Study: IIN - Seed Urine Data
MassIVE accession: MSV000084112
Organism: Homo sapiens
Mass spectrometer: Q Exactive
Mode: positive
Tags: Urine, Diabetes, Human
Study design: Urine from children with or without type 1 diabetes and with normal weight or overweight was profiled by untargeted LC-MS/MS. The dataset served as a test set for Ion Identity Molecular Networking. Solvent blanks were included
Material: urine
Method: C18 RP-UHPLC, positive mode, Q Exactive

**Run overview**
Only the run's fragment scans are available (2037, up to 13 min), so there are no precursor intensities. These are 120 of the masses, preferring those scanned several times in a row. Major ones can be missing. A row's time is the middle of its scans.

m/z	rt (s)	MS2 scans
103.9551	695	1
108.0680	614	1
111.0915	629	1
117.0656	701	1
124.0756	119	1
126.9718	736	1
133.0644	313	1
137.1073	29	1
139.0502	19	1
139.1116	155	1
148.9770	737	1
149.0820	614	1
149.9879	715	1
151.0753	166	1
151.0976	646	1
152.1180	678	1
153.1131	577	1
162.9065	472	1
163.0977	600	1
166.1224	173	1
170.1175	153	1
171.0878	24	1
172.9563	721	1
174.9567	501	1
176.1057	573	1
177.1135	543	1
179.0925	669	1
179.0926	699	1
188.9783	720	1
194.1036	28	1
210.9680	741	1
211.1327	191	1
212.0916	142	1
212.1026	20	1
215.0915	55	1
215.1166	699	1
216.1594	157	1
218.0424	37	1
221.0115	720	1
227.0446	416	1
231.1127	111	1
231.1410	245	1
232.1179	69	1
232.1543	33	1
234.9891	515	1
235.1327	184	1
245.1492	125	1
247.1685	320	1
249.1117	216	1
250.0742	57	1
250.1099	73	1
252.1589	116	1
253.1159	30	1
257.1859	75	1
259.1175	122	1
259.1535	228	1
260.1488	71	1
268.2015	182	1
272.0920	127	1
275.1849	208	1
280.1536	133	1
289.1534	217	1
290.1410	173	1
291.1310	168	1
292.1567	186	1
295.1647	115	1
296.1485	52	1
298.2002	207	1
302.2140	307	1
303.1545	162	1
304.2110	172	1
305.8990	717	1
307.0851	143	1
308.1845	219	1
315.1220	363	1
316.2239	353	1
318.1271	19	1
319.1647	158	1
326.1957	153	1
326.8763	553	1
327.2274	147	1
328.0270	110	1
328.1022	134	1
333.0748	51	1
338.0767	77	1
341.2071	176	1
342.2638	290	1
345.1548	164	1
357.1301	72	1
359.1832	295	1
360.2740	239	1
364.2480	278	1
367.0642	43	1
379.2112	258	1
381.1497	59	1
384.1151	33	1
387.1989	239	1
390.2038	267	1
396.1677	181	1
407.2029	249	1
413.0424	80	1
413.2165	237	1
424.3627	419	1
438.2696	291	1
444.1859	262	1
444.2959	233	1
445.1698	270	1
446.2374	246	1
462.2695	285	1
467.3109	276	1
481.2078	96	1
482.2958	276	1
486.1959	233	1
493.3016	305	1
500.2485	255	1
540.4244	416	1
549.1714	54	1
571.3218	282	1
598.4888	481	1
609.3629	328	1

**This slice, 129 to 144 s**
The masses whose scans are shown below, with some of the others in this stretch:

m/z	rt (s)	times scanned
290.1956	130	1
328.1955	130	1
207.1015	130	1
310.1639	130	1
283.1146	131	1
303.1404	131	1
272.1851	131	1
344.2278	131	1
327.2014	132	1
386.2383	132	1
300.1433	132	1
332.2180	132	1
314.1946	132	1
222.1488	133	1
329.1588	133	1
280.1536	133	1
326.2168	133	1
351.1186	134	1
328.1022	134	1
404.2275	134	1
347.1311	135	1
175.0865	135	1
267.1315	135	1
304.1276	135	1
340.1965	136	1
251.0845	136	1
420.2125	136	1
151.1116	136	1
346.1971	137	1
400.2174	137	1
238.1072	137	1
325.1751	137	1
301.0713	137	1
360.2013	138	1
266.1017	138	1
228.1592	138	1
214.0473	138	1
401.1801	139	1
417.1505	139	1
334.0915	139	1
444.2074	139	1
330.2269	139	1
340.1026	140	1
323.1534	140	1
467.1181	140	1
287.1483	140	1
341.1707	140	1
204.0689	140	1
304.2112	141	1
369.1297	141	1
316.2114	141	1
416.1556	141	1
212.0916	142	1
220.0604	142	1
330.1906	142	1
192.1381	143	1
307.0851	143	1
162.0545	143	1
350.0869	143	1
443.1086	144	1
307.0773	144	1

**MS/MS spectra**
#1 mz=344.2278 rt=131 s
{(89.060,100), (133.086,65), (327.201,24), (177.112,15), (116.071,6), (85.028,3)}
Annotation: Best structure, with high confidence: heptaethylene glycol, OCCOCCOCCOCCOCCOCCOCCO (C14H30O8, [M+NH4]+). Class: Organooxygen compounds.
Peak formulas, by exact mass: 89.060 C4H9O2+ (piece *CCOCCO); 133.086 C6H13O3+ (piece *CCOCCOCCO); 177.112 C8H17O4+ (piece *CCOCCOCCOCCO); 327.201 C14H31O8+ (loss of NH3)
Ranked candidates for C14H30O8 [M+NH4]+: 96% heptaethylene glycol, OCCOCCOCCOCCOCCOCCOCCO; 4% not listed

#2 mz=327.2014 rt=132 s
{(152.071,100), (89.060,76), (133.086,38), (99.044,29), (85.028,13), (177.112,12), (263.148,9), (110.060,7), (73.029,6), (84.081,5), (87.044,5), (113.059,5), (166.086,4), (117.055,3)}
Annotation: Comes out with scan 1, and together they fit one molecule, C14H30O8, as [M+NH4]+ there and [M+H]+ here. The ion is then C14H31O8+.
Peak formulas, by exact mass: 73.029 C3H5O2+; 85.028 C4H5O2+; 87.044 C4H7O2+; 89.060 C4H9O2+; 99.044 C5H7O2+; 113.059 C6H9O2+; 133.086 C6H13O3+; 177.112 C8H17O4+; 263.148 C12H23O6+

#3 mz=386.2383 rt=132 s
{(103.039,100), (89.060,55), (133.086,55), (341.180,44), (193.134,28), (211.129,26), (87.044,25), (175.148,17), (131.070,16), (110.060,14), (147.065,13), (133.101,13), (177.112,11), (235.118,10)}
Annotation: Probably not a sample metabolite as such: magnesium adduct ion, MgC18H36NO6+.

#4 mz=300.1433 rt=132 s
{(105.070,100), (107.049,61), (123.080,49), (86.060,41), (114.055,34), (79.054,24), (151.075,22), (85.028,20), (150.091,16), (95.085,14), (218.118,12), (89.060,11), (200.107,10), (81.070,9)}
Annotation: Likely formula C14H21NO6 ([M+H]+, ion C14H22NO6+).
Peak formulas, by exact mass: 79.054 C6H7+; 81.070 C6H9+; 85.028 C4H5O2+; 86.060 C4H8NO+; 89.060 C4H9O2+; 95.085 C7H11+; 105.070 C8H9+; 107.049 C7H7O+; 114.055 C5H8NO2+; 123.080 C8H11O+; 150.091 C9H12NO+; 151.075 C9H11O2+; 200.107 C13H14NO+; 218.118 C13H16NO2+

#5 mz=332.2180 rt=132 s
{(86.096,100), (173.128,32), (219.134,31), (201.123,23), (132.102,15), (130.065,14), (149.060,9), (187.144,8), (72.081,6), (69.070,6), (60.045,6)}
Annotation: Likely formula C15H29N3O5 ([M+H]+, ion C15H30N3O5+).
Peak formulas, by exact mass: 60.045 C2H6NO+; 69.070 C5H9+; 72.081 C4H10N+; 86.096 C5H12N+; 130.065 C9H8N+; 132.102 C6H14NO2+; 149.060 C9H9O2+; 173.128 C8H17N2O2+; 187.144 C9H19N2O2+; 201.123 C9H17N2O3+; 219.134 C9H19N2O4+
Ranked candidates for C15H29N3O5 [M+H]+: 11% Ile-Ser-Ile, CCC(C)C(N)C(=O)NC(CO)C(=O)NC(C(=O)O)C(C)CC; 6% Leu-Ser-Leu, CC(C)CC(N)C(=O)NC(CO)C(=O)NC(CC(C)C)C(=O)O; 4% Ile-Ser-Leu, CCC(C)C(N)C(=O)NC(CO)C(=O)NC(CC(C)C)C(=O)O; 4% Leu-Ser-Ile, CCC(C)C(NC(=O)C(CO)NC(=O)C(N)CC(C)C)C(=O)O; 75% not listed

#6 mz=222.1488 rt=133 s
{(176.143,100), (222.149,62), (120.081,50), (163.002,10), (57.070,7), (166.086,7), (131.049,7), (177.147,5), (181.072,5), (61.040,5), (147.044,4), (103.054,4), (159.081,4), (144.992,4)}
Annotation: Composition C13H20NO2+; not identified further. Class: Carboxylic acids and derivatives.
Peak formulas, by exact mass: 57.070 C4H9+; 120.081 C8H10N+; 166.086 C9H12NO2+ (loss of C4H8); 176.143 C12H18N+ (loss of CH2O2); 222.149 C13H20NO2+ (precursor)

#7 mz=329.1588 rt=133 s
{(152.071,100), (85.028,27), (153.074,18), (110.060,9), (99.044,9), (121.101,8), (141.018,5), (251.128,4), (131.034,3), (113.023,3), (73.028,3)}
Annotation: Composition C16H25O7+; not identified further. A better scan would help confirm this. Some main peaks are unassigned, so the spectrum may be mixed.

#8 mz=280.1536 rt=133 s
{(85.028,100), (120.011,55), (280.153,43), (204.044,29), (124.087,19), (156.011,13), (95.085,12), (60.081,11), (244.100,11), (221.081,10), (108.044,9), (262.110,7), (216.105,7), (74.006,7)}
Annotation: Tentative composition C15H22NO4+.

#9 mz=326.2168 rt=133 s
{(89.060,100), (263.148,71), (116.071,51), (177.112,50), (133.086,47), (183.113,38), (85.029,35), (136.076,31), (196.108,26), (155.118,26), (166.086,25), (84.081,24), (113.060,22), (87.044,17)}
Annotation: Composition C14H32NO7+; not identified further. Another ion of the same compound would help confirm this.
Peak formulas, by exact mass: 84.081 C5H10N+; 85.029 C4H5O2+; 87.044 C4H7O2+; 89.060 C4H9O2+; 113.060 C6H9O2+; 116.071 C5H10NO2+; 133.086 C6H13O3+; 136.076 C8H10NO+; 166.086 C9H12NO2+; 177.112 C8H17O4+; 263.148 C12H23O6+

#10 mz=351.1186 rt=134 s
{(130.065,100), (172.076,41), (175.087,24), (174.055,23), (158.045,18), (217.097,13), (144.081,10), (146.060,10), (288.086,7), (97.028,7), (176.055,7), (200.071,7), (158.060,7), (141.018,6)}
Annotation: Likely formula C16H18N2O7 ([M+H]+, ion C16H19N2O7+).
Peak formulas, by exact mass: 97.028 C5H5O2+; 130.065 C9H8N+; 141.018 C6H5O4+; 144.081 C10H10N+; 146.060 C9H8NO+; 158.045 C6H8NO4+; 158.060 C10H8NO+; 172.076 C11H10NO+; 174.055 C10H8NO2+; 175.087 C10H11N2O+; 176.055 C6H10NO5+; 200.071 C12H10NO2+; 217.097 C12H13N2O2+; 288.086 C15H14NO5+ (loss of CH5NO2)

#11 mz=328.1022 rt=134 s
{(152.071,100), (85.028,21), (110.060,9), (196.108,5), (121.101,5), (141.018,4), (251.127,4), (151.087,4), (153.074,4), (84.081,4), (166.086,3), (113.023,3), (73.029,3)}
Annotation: Formula C14H17NO8, ion [M+H]+. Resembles Acetaminophen glucuronide (CC(=O)Nc1ccc(OC2OC(C(=O)O)C(O)C(O)C2O)cc1) but not peak for peak; possibly an isomer. (Organic oxygen compounds / Organooxygen compounds).
Peak formulas, by exact mass: 73.029 C3H5O2+; 85.028 C4H5O2+; 110.060 C6H8NO+; 113.023 C5H5O3+; 141.018 C6H5O4+; 152.071 C8H10NO2+

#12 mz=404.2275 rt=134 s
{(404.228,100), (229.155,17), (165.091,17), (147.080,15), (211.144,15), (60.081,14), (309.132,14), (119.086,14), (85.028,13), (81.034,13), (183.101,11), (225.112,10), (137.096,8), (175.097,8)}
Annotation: Tentative composition C19H34NO8+. A better scan would help confirm this.
Peak formulas, by exact mass: 81.034 C5H5O+; 85.028 C4H5O2+; 119.086 C9H11+; 137.096 C9H13O+; 147.080 C10H11O+; 165.091 C10H13O2+; 175.097 C8H15O4+; 183.101 C10H15O3+; 225.112 C12H17O4+; 309.132 C16H21O6+; 404.228 C19H34NO8+ (precursor)

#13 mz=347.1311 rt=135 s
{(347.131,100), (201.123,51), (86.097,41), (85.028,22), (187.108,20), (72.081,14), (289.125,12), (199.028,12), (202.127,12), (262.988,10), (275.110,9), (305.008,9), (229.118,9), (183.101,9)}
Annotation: By mass alone: 86.097 C5H12N+, 85.028 C4H5O2+, 72.081 C4H10N+. Formula: undetermined. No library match.

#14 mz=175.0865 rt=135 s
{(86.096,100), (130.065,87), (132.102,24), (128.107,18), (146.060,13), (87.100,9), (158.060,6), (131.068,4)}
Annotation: [M+H]+ of C10H10N2O; best candidate, uncertain: indole-3-acetamide, NC(=O)Cc1c[nH]c2ccccc12. Some main peaks are unassigned, so the spectrum may be mixed.

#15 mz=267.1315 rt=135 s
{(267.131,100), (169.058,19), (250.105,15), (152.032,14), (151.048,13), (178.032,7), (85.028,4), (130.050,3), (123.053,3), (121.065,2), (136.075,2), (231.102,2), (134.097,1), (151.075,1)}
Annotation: [M+Na]+ of C11H20N2O4; probably hexanoylglutamine, CCCCCC(=O)NC(CCC(N)=O)C(=O)O or a near isomer. Class: Carboxylic acids and derivatives.
Peak formulas, by exact mass: 85.028 C4H5O2+; 121.065 C8H9O+; 123.053 C4H8N2NaO+; 130.050 C5H8NO3+; 134.097 C9H12N+; 136.075 C8H10NO+; 151.048 C5H8N2NaO2+; 151.075 C9H11O2+; 152.032 C5H7NNaO3+; 169.058 C5H10N2NaO3+ (loss of C6H10O); 250.105 C11H17NNaO4+ (loss of NH3); 267.131 C11H20N2NaO4+ (precursor)
Ranked candidates for C11H20N2O4 [M+Na]+: 35% hexanoylglutamine, CCCCCC(=O)NC(CCC(N)=O)C(=O)O; 7% isocaproylglutamine, CC(C)CCC(=O)NC(CCC(N)=O)C(=O)O; 58% not listed

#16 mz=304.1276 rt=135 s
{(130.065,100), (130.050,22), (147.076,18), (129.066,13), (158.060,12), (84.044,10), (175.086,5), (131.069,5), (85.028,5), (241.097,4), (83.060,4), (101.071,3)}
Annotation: [M+H]+ of C15H17N3O4, probably indol-3-ylacetylglutamine, NC(=O)CCC(NC(=O)Cc1c[nH]c2ccccc12)C(=O)O. Class: Carboxylic acids and derivatives.
Peak formulas, by exact mass: 84.044 C4H6NO+; 85.028 C4H5O2+; 129.066 C5H9N2O2+; 130.050 C5H8NO3+ (piece *C(CCC(N)=O)C(=O)O); 130.065 C9H8N+ indolylmethyl (quinolinium); 147.076 C5H11N2O3+ (piece *NC(CCC(N)=O)C(=O)O); 158.060 C10H8NO+ (piece *C(=O)Cc1c[nH]c2ccccc12)
Ranked candidates for C15H17N3O4 [M+H]+: 72% indol-3-ylacetylglutamine, NC(=O)CCC(NC(=O)Cc1c[nH]c2ccccc12)C(=O)O; 28% not listed

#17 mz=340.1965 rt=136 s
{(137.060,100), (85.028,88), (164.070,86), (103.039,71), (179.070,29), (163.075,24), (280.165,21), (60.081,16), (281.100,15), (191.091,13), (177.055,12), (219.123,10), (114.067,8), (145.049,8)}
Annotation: Tentative composition C14H30NO8+. A better scan would help confirm this.
Peak formulas, by exact mass: 85.028 C4H5O2+; 103.039 C4H7O3+; 137.060 C8H9O2+; 145.049 C6H9O4+; 163.075 C10H11O2+; 164.070 C9H10NO2+; 177.055 C10H9O3+; 179.070 C10H11O3+; 191.091 C8H15O5+; 219.123 C10H19O5+

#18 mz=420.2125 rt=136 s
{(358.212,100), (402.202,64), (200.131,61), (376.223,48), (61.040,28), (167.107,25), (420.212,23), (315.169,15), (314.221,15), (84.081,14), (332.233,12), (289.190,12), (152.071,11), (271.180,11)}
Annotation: Tentative composition C21H30N3O6+.
Peak formulas, by exact mass: 84.081 C5H10N+; 152.071 C8H10NO2+; 167.107 C10H15O2+; 200.131 C13H16N2+•; 271.180 C17H23N2O+; 289.190 C17H25N2O2+; 315.169 C18H23N2O3+; 332.233 C19H30N3O2+ (loss of C2O4); 358.212 C20H28N3O3+ (loss of CH2O3); 376.223 C20H30N3O4+ (loss of CO2); 402.202 C21H28N3O5+ (loss of H2O); 420.212 C21H30N3O6+ (precursor)

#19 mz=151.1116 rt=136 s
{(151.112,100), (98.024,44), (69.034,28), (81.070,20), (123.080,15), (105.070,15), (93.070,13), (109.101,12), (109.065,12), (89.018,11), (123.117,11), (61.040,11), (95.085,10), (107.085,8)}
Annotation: Composition C10H15O+; not identified further. May be an in-source fragment.
Peak formulas, by exact mass: 69.034 C4H5O+ (loss of C6H10); 81.070 C6H9+ (loss of C4H6O); 93.070 C7H9+ (loss of C3H6O); 95.085 C7H11+ (loss of C3H4O); 105.070 C8H9+ (loss of C2H6O); 107.085 C8H11+ (loss of C2H4O); 109.065 C7H9O+ (loss of C3H6); 109.101 C8H13+ (loss of C2H2O); 123.080 C8H11O+ (loss of C2H4); 123.117 C9H15+ (loss of CO); 151.112 C10H15O+ (precursor)

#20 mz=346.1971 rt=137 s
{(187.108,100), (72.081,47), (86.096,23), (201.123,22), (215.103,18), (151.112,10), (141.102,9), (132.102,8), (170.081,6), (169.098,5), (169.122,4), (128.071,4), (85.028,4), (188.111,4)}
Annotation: Tentatively Asp-Val-Leu, CC(C)CC(NC(=O)C(NC(=O)C(N)CC(=O)O)C(C)C)C(=O)O or a related isomer (C15H27N3O6, [M+H]+).
Peak formulas, by exact mass: 72.081 C4H10N+; 86.096 C5H12N+; 128.071 C6H10NO2+; 132.102 C6H14NO2+; 141.102 C7H13N2O+; 151.112 C10H15O+; 169.098 C8H13N2O2+; 169.122 C10H17O2+; 170.081 C8H12NO3+; 187.108 C8H15N2O3+; 201.123 C9H17N2O3+; 215.103 C9H15N2O4+

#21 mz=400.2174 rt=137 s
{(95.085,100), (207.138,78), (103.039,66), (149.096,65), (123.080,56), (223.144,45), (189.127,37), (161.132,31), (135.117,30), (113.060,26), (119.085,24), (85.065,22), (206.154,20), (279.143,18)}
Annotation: Tentative formulas, best first: C16H34NO10+ 0.62. If C16H34NO10+: peaks explained: 279.143 C12H23O7+, 207.138 C13H19O2+, 206.154 C13H20NO+, 189.127 C13H17O+, 161.132 C12H17+, 149.096 C10H13O+, 135.117 C10H15+, 123.080 C8H11O+, 119.085 C9H11+, 113.060 C6H9O2+, 103.039 C4H7O3+, 95.085 C7H11+, 85.065 C5H9O+. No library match.

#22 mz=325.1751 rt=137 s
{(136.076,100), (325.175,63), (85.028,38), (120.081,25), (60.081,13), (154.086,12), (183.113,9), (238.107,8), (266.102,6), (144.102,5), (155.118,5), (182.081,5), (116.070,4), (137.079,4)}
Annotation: Tentative composition C16H25N2O5+. A better scan would help confirm this.
Peak formulas, by exact mass: 60.081 C3H10N+; 85.028 C4H5O2+; 116.070 C5H10NO2+; 120.081 C8H10N+; 136.076 C8H10NO+; 144.102 C7H14NO2+; 154.086 C8H12NO2+; 155.118 C8H15N2O+; 182.081 C9H12NO3+; 183.113 C9H15N2O2+; 238.107 C12H16NO4+ (loss of C4H9NO); 266.102 C13H16NO5+ (loss of C3H9N); 325.175 C16H25N2O5+ (precursor)

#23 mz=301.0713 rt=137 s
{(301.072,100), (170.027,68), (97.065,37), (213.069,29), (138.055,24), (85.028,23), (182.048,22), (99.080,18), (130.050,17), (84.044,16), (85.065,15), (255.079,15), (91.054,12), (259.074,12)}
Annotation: By mass alone: 138.055 C7H8NO2+, 130.050 C5H8NO3+, 99.080 C6H11O+, 97.065 C6H9O+, 91.054 C7H7+, 85.065 C5H9O+, 85.028 C4H5O2+, 84.044 C4H6NO+. Formula: undetermined. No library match.

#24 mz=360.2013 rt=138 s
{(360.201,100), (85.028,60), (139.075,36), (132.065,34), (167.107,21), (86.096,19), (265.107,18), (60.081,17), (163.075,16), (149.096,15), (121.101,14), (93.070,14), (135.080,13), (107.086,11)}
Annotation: Tentatively the lipid CAR 10:2;O3 (C17H29NO7, [M+H]+).
Peak formulas, by exact mass: 60.081 C3H10N+; 85.028 C4H5O2+; 86.096 C5H12N+; 93.070 C7H9+; 107.086 C8H11+; 121.101 C9H13+; 132.065 C5H10NO3+; 135.080 C9H11O+; 139.075 C8H11O2+; 149.096 C10H13O+; 163.075 C10H11O2+; 167.107 C10H15O2+; 265.107 C14H17O5+; 360.201 C17H30NO7+ (precursor)

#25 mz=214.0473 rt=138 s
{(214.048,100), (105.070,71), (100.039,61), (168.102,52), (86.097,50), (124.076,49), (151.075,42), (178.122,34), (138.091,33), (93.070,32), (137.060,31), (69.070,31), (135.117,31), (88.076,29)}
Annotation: Tentative composition C10H9NNaO3+. Another ion of the same compound would help confirm this.

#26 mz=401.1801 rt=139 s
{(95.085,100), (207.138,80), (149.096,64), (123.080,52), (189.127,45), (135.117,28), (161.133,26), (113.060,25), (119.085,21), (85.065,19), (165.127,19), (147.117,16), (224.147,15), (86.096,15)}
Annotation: By mass alone: 165.127 C11H17O+, 161.133 C12H17+, 149.096 C10H13O+, 147.117 C11H15+, 135.117 C10H15+, 123.080 C8H11O+, 119.085 C9H11+, 113.060 C6H9O2+, 95.085 C7H11+, 86.096 C5H12N+, 85.065 C5H9O+. Formula: undetermined. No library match.

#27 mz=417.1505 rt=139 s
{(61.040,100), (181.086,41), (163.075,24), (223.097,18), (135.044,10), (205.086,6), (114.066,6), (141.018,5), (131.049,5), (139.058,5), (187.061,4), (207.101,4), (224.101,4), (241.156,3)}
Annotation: Tentative formulas, best first: C17H25N2O10+ 0.57; C18H29N2O5S2+ 0.10. Top candidate: [M+H]+ of C17H24N2O10. If C17H25N2O10+: assigned product ions: 223.097 C12H15O4+, 205.086 C12H13O3+, 187.061 C8H11O5+, 181.086 C10H13O3+, 163.075 C10H11O2+, 141.018 C6H5O4+, 135.044 C8H7O2+, 131.049 C9H7O+. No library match.

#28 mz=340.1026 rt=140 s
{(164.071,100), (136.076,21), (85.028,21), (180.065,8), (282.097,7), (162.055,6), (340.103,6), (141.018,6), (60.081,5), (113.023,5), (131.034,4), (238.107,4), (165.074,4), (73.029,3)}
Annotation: Likely formula C15H17NO8 ([M+H]+, ion C15H18NO8+). Class: Organooxygen compounds.
Peak formulas, by exact mass: 60.081 C3H10N+; 85.028 C4H5O2+; 113.023 C5H5O3+; 131.034 C5H7O4+; 136.076 C8H10NO+; 141.018 C6H5O4+; 162.055 C9H8NO2+; 164.071 C9H10NO2+; 180.065 C9H10NO3+; 238.107 C12H16NO4+; 282.097 C13H16NO6+ (loss of C2H2O2); 340.103 C15H18NO8+ (precursor)
Ranked candidates for C15H17NO8 [M+H]+: 5% C=CC(=O)Nc1ccc(OC2OC(C(=O)O)C(O)C(O)C2O)cc1; 5% 6-Hydroxy-5-methoxyindole glucuronide, COc1cc2cc[nH]c2cc1OC1OC(C(=O)O)C(O)C(O)C1O; 4% 5-Hydroxy-6-methoxyindole glucuronide, COc1cc2[nH]ccc2cc1OC1OC(C(=O)O)C(O)C(O)C1O; 86% not listed

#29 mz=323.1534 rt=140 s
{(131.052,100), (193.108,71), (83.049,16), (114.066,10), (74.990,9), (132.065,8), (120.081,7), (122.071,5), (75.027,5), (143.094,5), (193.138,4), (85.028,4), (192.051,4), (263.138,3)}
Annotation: By mass alone: 122.071 C6H8N3+, 120.081 C8H10N+, 114.066 C4H8N3O+, 83.049 C5H7O+. Tentative formulas, best first: C15H23N4O2S+ 0.28. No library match.

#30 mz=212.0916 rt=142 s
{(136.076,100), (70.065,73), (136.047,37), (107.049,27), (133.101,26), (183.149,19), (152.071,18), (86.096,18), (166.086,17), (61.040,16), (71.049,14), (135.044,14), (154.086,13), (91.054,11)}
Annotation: Likely formula C10H13NO4 ([M+H]+, ion C10H14NO4+).
Peak formulas, by exact mass: 70.065 C4H8N+; 71.049 C4H7O+; 91.054 C7H7+; 107.049 C7H7O+; 135.044 C8H7O2+ (loss of C2H7NO2); 136.076 C8H10NO+ (loss of C2H4O3); 152.071 C8H10NO2+ (loss of C2H4O2); 154.086 C8H12NO2+ (loss of C2H2O2); 166.086 C9H12NO2+ (loss of CH2O2)
Ranked candidates for C10H13NO4 [M+H]+: 17% methyl 3-hydroxytyrosinate, COC(=O)C(N)Cc1ccc(O)c(O)c1; 3% 2-(hydroxymethylamino)-3-(4-hydroxyphenyl)propanoic acid, O=C(O)C(Cc1ccc(O)cc1)NCO; 80% not listed

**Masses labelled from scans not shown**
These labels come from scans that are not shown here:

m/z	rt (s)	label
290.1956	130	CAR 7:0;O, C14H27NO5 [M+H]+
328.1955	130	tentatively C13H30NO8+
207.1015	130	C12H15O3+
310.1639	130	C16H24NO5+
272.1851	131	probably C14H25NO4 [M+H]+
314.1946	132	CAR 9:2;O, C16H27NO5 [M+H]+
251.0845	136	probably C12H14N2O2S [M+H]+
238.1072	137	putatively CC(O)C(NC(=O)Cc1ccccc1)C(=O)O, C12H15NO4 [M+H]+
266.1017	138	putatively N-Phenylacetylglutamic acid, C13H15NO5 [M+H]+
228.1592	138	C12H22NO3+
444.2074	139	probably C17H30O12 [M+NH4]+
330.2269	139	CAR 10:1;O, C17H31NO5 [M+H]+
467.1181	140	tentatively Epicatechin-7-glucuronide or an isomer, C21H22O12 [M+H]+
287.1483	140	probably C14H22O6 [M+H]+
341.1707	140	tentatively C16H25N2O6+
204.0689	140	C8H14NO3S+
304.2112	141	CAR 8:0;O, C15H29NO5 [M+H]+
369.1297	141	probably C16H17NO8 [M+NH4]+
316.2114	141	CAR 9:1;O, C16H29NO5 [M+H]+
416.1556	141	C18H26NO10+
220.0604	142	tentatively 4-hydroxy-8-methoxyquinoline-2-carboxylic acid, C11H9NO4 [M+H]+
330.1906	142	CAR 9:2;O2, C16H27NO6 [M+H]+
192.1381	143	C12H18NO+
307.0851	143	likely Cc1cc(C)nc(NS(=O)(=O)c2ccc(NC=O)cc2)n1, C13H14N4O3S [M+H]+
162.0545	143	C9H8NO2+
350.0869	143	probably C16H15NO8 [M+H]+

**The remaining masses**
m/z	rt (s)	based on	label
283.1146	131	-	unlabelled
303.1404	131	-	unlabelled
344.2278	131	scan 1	heptaethylene glycol, C14H30O8 [M+NH4]+, usually a lab contaminant
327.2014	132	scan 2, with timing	probably [M+H]+ of the molecule that gives 344.2278 (heptaethylene glycol), usually a lab contaminant
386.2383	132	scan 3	probably a magnesium adduct ion
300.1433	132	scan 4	probably C14H21NO6 [M+H]+
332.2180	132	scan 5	probably C15H29N3O5 [M+H]+
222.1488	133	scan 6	C13H20NO2+
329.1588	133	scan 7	probably C16H25O7+ (the spectrum may be mixed)
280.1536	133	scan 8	tentatively C15H22NO4+
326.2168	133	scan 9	probably C14H32NO7+
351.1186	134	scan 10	probably C16H18N2O7 [M+H]+
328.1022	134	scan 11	tentatively Acetaminophen glucuronide or an isomer, C14H17NO8 [M+H]+
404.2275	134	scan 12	tentatively C19H34NO8+
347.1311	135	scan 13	unlabelled
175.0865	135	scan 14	tentatively indole-3-acetamide, C10H10N2O [M+H]+ (the spectrum may be mixed)
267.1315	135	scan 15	likely hexanoylglutamine or an isomer, C11H20N2O4 [M+Na]+
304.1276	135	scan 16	likely indol-3-ylacetylglutamine, C15H17N3O4 [M+H]+
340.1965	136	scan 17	tentatively C14H30NO8+
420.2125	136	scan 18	tentatively C21H30N3O6+
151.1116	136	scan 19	C10H15O+
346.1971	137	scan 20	tentatively Asp-Val-Leu or an isomer, C15H27N3O6 [M+H]+
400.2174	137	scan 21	unlabelled
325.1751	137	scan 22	tentatively C16H25N2O5+
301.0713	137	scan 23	unlabelled
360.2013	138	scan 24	tentatively CAR 10:2;O3, C17H29NO7 [M+H]+
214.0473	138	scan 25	tentatively C10H9NNaO3+
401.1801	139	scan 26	unlabelled
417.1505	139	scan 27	unlabelled
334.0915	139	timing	probably [M+H-H2O]+ of the molecule that gives 369.1297 (C16H17NO8)
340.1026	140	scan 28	probably C15H17NO8 [M+H]+
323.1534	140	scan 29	unlabelled
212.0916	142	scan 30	probably C10H13NO4 [M+H]+
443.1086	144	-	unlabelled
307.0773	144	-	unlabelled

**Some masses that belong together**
- At 131 s, 2 masses probably come from one molecule, heptaethylene glycol (C14H30O8), usually a lab contaminant: 344.2278 [M+NH4]+ and 327.2014 [M+H]+.
- At 141 s, 2 masses probably come from one molecule, C16H17NO8: 369.1297 [M+NH4]+ and 334.0915 [M+H-H2O]+.